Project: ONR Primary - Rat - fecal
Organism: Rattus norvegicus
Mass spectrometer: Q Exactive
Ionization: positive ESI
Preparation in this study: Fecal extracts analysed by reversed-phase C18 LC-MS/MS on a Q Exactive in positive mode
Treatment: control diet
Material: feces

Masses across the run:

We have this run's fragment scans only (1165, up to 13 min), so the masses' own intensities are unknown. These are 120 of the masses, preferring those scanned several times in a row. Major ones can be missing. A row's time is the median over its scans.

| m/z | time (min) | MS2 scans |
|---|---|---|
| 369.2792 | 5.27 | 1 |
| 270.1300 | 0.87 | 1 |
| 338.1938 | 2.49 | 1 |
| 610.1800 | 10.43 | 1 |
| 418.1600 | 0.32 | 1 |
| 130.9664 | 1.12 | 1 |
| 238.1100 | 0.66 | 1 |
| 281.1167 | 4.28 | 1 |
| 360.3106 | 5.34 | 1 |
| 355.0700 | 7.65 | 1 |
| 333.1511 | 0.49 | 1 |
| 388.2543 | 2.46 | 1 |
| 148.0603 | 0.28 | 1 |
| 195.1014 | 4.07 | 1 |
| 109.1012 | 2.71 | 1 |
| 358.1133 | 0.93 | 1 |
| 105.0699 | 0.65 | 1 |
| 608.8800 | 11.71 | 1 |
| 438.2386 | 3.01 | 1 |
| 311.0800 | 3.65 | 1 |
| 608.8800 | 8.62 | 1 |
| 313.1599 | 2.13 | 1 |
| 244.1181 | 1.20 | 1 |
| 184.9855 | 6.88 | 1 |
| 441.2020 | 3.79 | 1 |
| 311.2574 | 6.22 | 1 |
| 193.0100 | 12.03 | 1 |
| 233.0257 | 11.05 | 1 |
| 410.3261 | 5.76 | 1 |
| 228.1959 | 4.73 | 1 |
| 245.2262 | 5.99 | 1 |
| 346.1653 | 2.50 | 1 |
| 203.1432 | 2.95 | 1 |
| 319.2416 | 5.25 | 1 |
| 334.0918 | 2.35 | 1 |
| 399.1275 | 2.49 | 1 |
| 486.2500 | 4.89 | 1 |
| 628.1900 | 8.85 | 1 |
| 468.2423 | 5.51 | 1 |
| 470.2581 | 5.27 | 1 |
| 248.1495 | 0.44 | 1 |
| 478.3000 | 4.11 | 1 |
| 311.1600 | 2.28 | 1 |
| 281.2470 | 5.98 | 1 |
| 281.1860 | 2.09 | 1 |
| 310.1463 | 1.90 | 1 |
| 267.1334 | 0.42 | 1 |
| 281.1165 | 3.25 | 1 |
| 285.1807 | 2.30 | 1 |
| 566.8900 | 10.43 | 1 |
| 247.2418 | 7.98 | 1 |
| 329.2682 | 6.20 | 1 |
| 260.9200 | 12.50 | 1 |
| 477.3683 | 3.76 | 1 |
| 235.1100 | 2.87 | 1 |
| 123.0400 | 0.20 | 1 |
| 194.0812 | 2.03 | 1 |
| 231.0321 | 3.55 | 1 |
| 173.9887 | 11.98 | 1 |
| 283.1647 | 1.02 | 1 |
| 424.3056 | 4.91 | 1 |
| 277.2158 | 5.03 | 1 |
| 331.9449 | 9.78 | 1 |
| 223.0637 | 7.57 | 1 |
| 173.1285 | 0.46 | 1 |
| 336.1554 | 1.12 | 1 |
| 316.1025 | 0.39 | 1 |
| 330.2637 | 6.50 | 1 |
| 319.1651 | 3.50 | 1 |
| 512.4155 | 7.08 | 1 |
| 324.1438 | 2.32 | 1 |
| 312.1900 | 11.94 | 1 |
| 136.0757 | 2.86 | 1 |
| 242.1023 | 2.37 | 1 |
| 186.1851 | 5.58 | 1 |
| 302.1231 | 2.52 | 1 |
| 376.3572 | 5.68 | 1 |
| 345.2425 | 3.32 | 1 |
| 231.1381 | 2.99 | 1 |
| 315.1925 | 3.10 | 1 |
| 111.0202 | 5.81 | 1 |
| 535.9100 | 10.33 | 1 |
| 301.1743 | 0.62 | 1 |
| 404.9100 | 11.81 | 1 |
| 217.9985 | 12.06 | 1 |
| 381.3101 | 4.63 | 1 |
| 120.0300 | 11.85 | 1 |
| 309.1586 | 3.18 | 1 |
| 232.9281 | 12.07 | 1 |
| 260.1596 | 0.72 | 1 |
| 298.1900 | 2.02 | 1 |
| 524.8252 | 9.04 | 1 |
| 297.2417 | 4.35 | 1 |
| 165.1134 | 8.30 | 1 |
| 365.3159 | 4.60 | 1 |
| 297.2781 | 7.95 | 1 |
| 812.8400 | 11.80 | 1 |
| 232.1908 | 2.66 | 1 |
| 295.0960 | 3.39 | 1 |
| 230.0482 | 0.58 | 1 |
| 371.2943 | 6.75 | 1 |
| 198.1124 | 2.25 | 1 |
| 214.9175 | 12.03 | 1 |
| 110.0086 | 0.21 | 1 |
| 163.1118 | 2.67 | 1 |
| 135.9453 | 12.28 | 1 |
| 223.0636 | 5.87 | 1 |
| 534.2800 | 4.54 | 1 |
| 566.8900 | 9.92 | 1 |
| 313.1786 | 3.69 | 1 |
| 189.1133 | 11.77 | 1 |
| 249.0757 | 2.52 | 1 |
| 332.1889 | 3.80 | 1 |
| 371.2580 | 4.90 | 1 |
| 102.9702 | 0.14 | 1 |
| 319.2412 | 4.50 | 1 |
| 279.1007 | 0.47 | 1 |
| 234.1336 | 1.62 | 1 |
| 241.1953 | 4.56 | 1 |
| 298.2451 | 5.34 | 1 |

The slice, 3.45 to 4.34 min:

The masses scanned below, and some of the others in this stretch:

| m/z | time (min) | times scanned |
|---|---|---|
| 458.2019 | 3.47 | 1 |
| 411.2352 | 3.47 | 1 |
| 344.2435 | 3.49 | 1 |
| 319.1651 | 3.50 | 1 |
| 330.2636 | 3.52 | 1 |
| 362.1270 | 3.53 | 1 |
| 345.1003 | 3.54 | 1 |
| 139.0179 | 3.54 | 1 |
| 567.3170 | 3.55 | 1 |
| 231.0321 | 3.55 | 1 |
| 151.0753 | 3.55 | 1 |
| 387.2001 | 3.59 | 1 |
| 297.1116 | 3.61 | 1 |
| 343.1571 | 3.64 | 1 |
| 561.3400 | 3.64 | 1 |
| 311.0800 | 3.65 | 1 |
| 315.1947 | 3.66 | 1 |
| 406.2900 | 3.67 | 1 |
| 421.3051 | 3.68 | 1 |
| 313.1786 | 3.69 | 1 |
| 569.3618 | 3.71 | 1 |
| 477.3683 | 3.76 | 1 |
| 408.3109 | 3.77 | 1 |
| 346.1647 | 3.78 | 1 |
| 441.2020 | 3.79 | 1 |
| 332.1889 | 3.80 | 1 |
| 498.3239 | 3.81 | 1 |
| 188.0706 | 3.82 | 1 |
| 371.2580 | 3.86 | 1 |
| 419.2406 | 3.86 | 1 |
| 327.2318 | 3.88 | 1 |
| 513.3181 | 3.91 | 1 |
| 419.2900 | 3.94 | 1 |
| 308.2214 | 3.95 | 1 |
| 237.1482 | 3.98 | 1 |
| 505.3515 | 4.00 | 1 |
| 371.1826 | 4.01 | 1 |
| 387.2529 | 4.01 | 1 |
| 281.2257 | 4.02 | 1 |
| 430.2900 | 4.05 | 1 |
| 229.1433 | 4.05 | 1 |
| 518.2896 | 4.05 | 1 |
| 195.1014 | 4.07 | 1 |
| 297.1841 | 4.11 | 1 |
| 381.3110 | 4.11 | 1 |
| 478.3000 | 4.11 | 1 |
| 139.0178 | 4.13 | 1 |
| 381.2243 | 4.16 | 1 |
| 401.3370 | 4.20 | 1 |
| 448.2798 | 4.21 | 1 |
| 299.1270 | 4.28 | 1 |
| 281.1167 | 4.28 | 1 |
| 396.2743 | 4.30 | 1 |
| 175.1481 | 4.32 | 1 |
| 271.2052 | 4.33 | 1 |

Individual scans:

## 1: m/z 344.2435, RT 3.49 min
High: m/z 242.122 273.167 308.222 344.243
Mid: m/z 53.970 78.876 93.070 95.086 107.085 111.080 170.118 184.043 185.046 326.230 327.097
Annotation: Losses from the precursor: 2 H2O to 308.222. Small ions: 170.118 C9H16NO2+, 107.085 C8H11+, 95.086 C7H11+, 93.070 C7H9+.

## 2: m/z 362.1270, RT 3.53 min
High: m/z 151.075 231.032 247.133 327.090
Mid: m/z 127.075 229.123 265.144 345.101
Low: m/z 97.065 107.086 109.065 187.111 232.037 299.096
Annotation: Composition C15H24NO7S+; not identified further. This ion alone may not settle the call. Estimated probability 0.91.
Assigned peaks: m/z 345.101 C15H21O7S+; m/z 327.090 C15H19O6S+; m/z 265.144 C15H21O4+; m/z 231.032 C9H11O5S+; m/z 151.075 C9H11O2+; m/z 127.075 C7H11O2+

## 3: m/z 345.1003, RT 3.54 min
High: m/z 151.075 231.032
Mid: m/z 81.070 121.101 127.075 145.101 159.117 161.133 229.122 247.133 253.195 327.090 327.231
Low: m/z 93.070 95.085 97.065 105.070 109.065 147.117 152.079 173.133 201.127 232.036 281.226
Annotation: Tentatively gamma-CEHC sulfate, Cc1c(OS(=O)(=O)O)cc2c(c1C)OC(C)(CCC(=O)O)CC2 (C15H20O7S, [M+H]+). Estimated probability 0.61.
Assigned peaks: m/z 327.090 C15H19O6S+; m/z 247.133 C15H19O3+; m/z 231.032 C9H11O5S+; m/z 173.133 C13H17+; m/z 161.133 C12H17+; m/z 159.117 C12H15+; m/z 151.075 C9H11O2+; m/z 145.101 C11H13+; m/z 127.075 C7H11O2+; m/z 121.101 C9H13+; m/z 97.065 C6H9O+; m/z 93.070 C7H9+; m/z 81.070 C6H9+
Structure candidates for C15H20O7S [M+H]+, most likely first: gamma-CEHC sulfate, Cc1c(OS(=O)(=O)O)cc2c(c1C)OC(C)(CCC(=O)O)CC2 61%; none of these 39%

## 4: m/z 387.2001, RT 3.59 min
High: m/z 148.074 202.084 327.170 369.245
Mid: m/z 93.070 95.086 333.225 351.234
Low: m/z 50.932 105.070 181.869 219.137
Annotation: Small ions: 95.086 C7H11+, 93.070 C7H9+.

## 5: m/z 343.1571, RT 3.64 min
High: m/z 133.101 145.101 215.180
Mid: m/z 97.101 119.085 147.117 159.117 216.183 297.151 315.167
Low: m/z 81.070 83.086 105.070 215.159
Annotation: C17H27O5S+; most likely C17H26O5S as [M+H]+. No structure assigned. This ion alone may not settle the call. Estimated probability 0.83.
Assigned peaks: m/z 215.180 C16H23+; m/z 159.117 C12H15+; m/z 147.117 C11H15+; m/z 145.101 C11H13+; m/z 133.101 C10H13+; m/z 119.085 C9H11+; m/z 97.101 C7H13+

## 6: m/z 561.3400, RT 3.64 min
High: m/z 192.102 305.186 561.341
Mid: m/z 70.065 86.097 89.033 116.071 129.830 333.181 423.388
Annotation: Small ions: 116.071 C5H10NO2+, 86.097 C5H12N+, 70.065 C4H8N+.

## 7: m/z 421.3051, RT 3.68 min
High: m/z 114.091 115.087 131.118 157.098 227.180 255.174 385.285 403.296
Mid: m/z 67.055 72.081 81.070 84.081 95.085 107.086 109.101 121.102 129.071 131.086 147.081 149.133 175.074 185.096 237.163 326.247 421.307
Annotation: Tentative formulas, best first: C24H41N2O4+, score 0.90. If right, neutral C24H40N2O4, [M+H]+. Under C24H41N2O4+: peaks explained: 403.296 C24H39N2O3+, 385.285 C24H37N2O2+, 326.247 C22H32NO+, 227.180 C17H23+, 185.096 C13H13O+, 149.133 C11H17+, 147.081 C10H11O+, 131.118 C6H15N2O+, 131.086 C10H11+, 129.071 C10H9+, 121.102 C9H13+, 115.087 C5H11N2O+, 114.091 C6H12NO+, 109.101 C8H13+, 107.086 C8H11+, 95.085 C7H11+, 84.081 C5H10N+, 81.070 C6H9+, 72.081 C4H10N+, 67.055 C5H7+. Losses from the precursor: H2O to 403.296, 2 H2O to 385.285.

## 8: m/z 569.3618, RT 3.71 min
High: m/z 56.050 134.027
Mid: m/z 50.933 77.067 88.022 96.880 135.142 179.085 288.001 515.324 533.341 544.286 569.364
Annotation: C30H53N2O6S+; most likely C30H52N2O6S as [M+H]+. No structure assigned. Estimated probability 0.95.
Assigned peaks: m/z 569.364 precursor; m/z 533.341 C30H49N2O4S+; m/z 134.027 C4H8NO2S+; m/z 88.022 C3H6NS+; m/z 56.050 C3H6N+

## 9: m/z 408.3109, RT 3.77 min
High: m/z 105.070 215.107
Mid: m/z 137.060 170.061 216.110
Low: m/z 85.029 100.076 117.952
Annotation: Best ion formula, uncertain: C24H42NO4+. Estimated probability 0.80.
Assigned peaks: m/z 215.107 C14H15O2+; m/z 170.061 C11H8NO+; m/z 137.060 C8H9O2+; m/z 105.070 C8H9+; m/z 85.029 C4H5O2+

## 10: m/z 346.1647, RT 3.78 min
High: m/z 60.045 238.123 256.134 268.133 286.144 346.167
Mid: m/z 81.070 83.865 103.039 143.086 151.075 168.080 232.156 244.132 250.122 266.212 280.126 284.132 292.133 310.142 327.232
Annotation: Best ion formula, uncertain: C19H24NO5+. Estimated probability 0.78.
Assigned peaks: m/z 346.167 precursor; m/z 292.133 C19H18NO2+; m/z 286.144 C17H20NO3+; m/z 268.133 C17H18NO2+; m/z 256.134 C16H18NO2+; m/z 250.122 C17H16NO+; m/z 244.132 C15H18NO2+; m/z 238.123 C16H16NO+; m/z 168.080 C12H10N+; m/z 151.075 C9H11O2+; m/z 143.086 C11H11+; m/z 103.039 C4H7O3+; m/z 81.070 C6H9+; m/z 60.045 C2H6NO+

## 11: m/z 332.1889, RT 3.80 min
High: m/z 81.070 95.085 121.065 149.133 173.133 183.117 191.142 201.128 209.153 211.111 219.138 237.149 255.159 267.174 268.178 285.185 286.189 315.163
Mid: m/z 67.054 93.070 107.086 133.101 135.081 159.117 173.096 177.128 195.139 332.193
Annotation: Best ion formula, uncertain: C16H30NO4S+. This scan alone may not settle the call. Estimated probability 0.89.
Assigned peaks: m/z 332.193 precursor; m/z 315.163 C16H27O4S+; m/z 255.159 C14H23O4+; m/z 237.149 C14H21O3+; m/z 219.138 C14H19O2+; m/z 209.153 C13H21O2+; m/z 201.128 C14H17O+; m/z 195.139 C12H19O2+; m/z 191.142 C13H19O+; m/z 183.117 C14H15+; m/z 177.128 C12H17O+; m/z 173.133 C13H17+; m/z 173.096 C12H13O+; m/z 159.117 C12H15+; m/z 149.133 C11H17+; m/z 135.081 C9H11O+; m/z 133.101 C10H13+; m/z 121.065 C8H9O+; m/z 107.086 C8H11+; m/z 95.085 C7H11+; m/z 93.070 C7H9+; m/z 81.070 C6H9+; m/z 67.054 C5H7+

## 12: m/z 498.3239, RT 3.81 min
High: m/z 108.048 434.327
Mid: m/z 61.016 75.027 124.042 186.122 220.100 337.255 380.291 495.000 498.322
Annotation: C27H48NO5S+; most likely C27H47NO5S as [M+H]+. No structure assigned. This scan alone may not settle the call. Estimated probability 0.86.
Assigned peaks: m/z 498.322 precursor; m/z 434.327 C26H44NO4+; m/z 337.255 C21H37OS+; m/z 220.100 C9H18NO3S+; m/z 124.042 C3H10NO2S+; m/z 108.048 C3H10NOS+; m/z 75.027 C3H7S+
Structure candidates for C27H47NO5S [M+H]+, most likely first: CC(CCC(=O)NCCS(C)=O)C1CCC2C3C(O)CC4CC(O)CCC4(C)C3CC(O)C12C 15%; CC(CCC(=O)NCCS(C)=O)C1CCC2C3C(O)C(O)C4CC(O)CCC4(C)C3CCC12C (in silico) 9%; none of these 76%

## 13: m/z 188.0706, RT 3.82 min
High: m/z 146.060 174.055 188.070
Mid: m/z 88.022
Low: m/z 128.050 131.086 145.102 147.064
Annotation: Composition C11H10NO2+; not identified further. Estimated probability 1.00.
Assigned peaks: m/z 188.070 precursor; m/z 174.055 C10H8NO2+; m/z 146.060 C9H8NO+

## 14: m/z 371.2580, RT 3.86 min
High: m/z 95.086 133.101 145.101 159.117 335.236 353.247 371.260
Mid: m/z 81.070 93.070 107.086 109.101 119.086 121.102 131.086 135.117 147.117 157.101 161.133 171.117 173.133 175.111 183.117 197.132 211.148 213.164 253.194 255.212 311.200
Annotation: Level 3: related to the [M+H-H2O]+ ion of Deoxycholic acid, CC(CCC(=O)O)C1CCC2C3CCC4CC(O)CCC4(C)C3CC(O)C12C, with -H4 (-4.0313 Da). Ion formula C24H35O3+. The scaffold is a hypothesis.
Assigned peaks: m/z 371.260 precursor; m/z 353.247 C24H33O2+; m/z 335.236 C24H31O+; m/z 211.148 C16H19+; m/z 197.132 C15H17+; m/z 183.117 C14H15+; m/z 173.133 C13H17+; m/z 171.117 C13H15+; m/z 161.133 C12H17+; m/z 159.117 C12H15+; m/z 157.101 C12H13+; m/z 147.117 C11H15+; m/z 145.101 C11H13+; m/z 135.117 C10H15+; m/z 133.101 C10H13+; m/z 131.086 C10H11+; m/z 121.102 C9H13+; m/z 119.086 C9H11+; m/z 109.101 C8H13+; m/z 107.086 C8H11+; m/z 95.086 C7H11+; m/z 93.070 C7H9+; m/z 81.070 C6H9+

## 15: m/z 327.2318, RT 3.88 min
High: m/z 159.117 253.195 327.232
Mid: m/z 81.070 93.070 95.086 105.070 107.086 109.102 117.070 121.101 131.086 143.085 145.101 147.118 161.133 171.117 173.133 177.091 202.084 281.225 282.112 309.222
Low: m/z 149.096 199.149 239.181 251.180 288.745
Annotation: Composition C22H31O2+; not identified further. Estimated probability 1.00.
Assigned peaks: m/z 327.232 precursor; m/z 309.222 C22H29O+; m/z 253.195 C19H25+; m/z 251.180 C19H23+; m/z 199.149 C15H19+; m/z 177.091 C11H13O2+; m/z 173.133 C13H17+; m/z 171.117 C13H15+; m/z 161.133 C12H17+; m/z 159.117 C12H15+; m/z 149.096 C10H13O+; m/z 147.118 C11H15+; m/z 145.101 C11H13+; m/z 143.085 C11H11+; m/z 131.086 C10H11+; m/z 121.101 C9H13+; m/z 117.070 C9H9+; m/z 109.102 C8H13+; m/z 107.086 C8H11+; m/z 105.070 C8H9+; m/z 95.086 C7H11+; m/z 93.070 C7H9+; m/z 81.070 C6H9+

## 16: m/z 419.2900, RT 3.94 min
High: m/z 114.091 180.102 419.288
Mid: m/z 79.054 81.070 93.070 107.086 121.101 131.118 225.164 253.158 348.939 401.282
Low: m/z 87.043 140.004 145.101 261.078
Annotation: Composition C24H39N2O4+; not identified further. Estimated probability 0.99.
Assigned peaks: m/z 419.288 precursor; m/z 225.164 C17H21+; m/z 180.102 C10H14NO2+; m/z 145.101 C11H13+; m/z 131.118 C6H15N2O+; m/z 121.101 C9H13+; m/z 114.091 C6H12NO+; m/z 107.086 C8H11+; m/z 93.070 C7H9+; m/z 87.043 C4H7O2+; m/z 81.070 C6H9+; m/z 79.054 C6H7+

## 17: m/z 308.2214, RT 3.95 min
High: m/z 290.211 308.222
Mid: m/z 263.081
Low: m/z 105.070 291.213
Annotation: Composition C18H30NO3+; not identified further. Estimated probability 0.92.
Assigned peaks: m/z 308.222 precursor; m/z 290.211 C18H28NO2+; m/z 105.070 C8H9+
Structure candidates for C18H29NO3 [M+H]+, most likely first: O=C(O)CC1(CN2CC3(CCCCC3)CC2=O)CCCCC1 24%; none of these 76%

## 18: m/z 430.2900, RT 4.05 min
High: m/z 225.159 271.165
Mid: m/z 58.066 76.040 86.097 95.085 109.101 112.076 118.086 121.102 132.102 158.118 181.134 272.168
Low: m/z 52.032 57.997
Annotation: Tentative formulas, best first: C21H40N3O6+, score 0.13. Small ions: 158.118 C8H16NO2+, 132.102 C6H14NO2+, 121.102 C9H13+, 118.086 C5H12NO2+, 112.076 C6H10NO+, 109.101 C8H13+, 95.085 C7H11+, 86.097 C5H12N+, 76.040 C2H6NO2+, 58.066 C3H8N+.

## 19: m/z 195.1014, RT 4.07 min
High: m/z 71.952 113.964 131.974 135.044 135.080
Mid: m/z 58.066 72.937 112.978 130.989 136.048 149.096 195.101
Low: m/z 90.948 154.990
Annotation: Best ion formula, uncertain: C11H15O3+. Much of the strong signal is not assigned to this ion.

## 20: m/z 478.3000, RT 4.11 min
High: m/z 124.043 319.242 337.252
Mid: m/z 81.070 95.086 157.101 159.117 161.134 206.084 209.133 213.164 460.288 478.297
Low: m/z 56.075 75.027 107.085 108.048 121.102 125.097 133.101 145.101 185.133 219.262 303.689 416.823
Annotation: Best ion formula, uncertain: C27H44NO4S+. This scan alone may not settle the call. Estimated probability 0.77.
Assigned peaks: m/z 478.297 precursor; m/z 460.288 C27H42NO3S+; m/z 337.252 C24H33O+; m/z 319.242 C24H31+; m/z 213.164 C16H21+; m/z 209.133 C16H17+; m/z 185.133 C14H17+; m/z 161.134 C12H17+; m/z 159.117 C12H15+; m/z 157.101 C12H13+; m/z 133.101 C10H13+; m/z 125.097 C8H13O+; m/z 124.043 C3H10NO2S+; m/z 121.102 C9H13+; m/z 108.048 C3H10NOS+; m/z 107.085 C8H11+; m/z 95.086 C7H11+; m/z 81.070 C6H9+

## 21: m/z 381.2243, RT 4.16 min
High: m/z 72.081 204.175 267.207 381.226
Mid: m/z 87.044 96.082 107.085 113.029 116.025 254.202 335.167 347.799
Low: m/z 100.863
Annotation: Small ions: 107.085 C8H11+, 87.044 C4H7O2+, 72.081 C4H10N+.

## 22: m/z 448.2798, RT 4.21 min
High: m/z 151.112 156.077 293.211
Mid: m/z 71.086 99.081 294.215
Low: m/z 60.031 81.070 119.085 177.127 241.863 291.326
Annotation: Tentative formulas, best first: C24H38N3O5+, score 0.51. If right, neutral C24H37N3O5, [M+H]+. Under C24H38N3O5+: assigned product ions: 293.211 C18H29O3+, 156.077 C6H10N3O2+, 151.112 C10H15O+, 119.085 C9H11+, 99.081 C6H11O+, 71.086 C5H11+.

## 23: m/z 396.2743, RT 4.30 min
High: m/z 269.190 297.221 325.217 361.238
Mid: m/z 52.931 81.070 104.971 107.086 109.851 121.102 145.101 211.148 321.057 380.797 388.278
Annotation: Best ion formula, uncertain: C22H38NO5+. Estimated probability 0.87.
Assigned peaks: m/z 361.238 C22H33O4+; m/z 325.217 C22H29O2+; m/z 297.221 C21H29O+; m/z 269.190 C19H25O+; m/z 211.148 C16H19+; m/z 145.101 C11H13+; m/z 121.102 C9H13+; m/z 107.086 C8H11+; m/z 81.070 C6H9+

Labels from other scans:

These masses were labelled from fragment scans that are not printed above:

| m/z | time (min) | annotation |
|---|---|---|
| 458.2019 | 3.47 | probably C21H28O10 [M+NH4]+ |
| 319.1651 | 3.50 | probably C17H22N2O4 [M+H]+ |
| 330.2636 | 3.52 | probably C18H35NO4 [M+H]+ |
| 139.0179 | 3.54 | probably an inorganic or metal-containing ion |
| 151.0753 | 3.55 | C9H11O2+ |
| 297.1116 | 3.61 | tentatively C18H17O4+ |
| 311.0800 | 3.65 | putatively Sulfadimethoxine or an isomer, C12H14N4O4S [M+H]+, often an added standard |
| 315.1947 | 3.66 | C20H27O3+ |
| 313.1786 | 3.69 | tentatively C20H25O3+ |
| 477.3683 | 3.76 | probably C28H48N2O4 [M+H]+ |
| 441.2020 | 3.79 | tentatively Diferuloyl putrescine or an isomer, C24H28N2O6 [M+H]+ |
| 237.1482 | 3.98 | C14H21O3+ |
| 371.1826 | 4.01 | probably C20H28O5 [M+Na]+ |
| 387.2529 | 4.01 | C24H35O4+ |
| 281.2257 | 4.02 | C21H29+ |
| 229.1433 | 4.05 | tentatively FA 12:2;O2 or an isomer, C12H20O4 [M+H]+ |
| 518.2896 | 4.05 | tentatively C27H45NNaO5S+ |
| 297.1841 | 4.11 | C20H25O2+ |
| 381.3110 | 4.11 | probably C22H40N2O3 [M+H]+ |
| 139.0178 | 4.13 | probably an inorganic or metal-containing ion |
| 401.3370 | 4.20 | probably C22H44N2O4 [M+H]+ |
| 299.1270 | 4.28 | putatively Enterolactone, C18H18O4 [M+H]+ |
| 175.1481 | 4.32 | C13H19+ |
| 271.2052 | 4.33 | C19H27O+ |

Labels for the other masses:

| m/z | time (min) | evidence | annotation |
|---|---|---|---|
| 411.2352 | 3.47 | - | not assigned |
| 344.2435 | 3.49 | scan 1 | not assigned |
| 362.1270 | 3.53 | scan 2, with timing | probably [M+NH4]+ of the molecule that gives 345.1003 (tentatively gamma-CEHC sulfate) |
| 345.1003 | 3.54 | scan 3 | tentatively gamma-CEHC sulfate, C15H20O7S [M+H]+ |
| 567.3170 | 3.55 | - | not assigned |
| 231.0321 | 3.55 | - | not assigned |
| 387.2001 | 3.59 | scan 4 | not assigned |
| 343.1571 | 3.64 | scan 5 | probably C17H26O5S [M+H]+ |
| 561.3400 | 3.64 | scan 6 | not assigned |
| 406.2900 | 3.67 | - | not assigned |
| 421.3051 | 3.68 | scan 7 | not assigned |
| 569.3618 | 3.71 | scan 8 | probably C30H52N2O6S [M+H]+ |
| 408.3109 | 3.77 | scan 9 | tentatively C24H42NO4+ |
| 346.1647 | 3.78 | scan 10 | tentatively C19H24NO5+ |
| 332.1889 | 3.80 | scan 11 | tentatively C16H30NO4S+ |
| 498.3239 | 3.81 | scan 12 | probably C27H47NO5S [M+H]+ |
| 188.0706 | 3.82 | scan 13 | C11H10NO2+ |
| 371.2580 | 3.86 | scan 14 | C24H35O3+ |
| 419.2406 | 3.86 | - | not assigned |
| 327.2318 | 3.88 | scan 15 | C22H31O2+ |
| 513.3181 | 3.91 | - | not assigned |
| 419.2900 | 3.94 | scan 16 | C24H39N2O4+ |
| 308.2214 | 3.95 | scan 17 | C18H30NO3+ |
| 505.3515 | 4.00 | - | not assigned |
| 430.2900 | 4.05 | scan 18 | not assigned |
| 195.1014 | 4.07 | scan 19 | tentatively C11H15O3+ (the spectrum may be mixed) |
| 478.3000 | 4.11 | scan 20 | tentatively C27H44NO4S+ |
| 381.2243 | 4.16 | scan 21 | not assigned |
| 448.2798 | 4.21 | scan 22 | not assigned |
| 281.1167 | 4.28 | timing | probably [M+H-H2O]+ of the molecule that gives 299.1270 (putatively Enterolactone) |
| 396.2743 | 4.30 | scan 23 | tentatively C22H38NO5+ |

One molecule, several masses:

- At 3.54 min, 2 masses probably come from one molecule, tentatively gamma-CEHC sulfate (C15H20O7S): 345.1003 [M+H]+ and 362.1270 [M+NH4]+.
- At 4.28 min, 2 masses probably come from one molecule, putatively Enterolactone (C18H18O4): 299.1270 [M+H]+ and 281.1167 [M+H-H2O]+.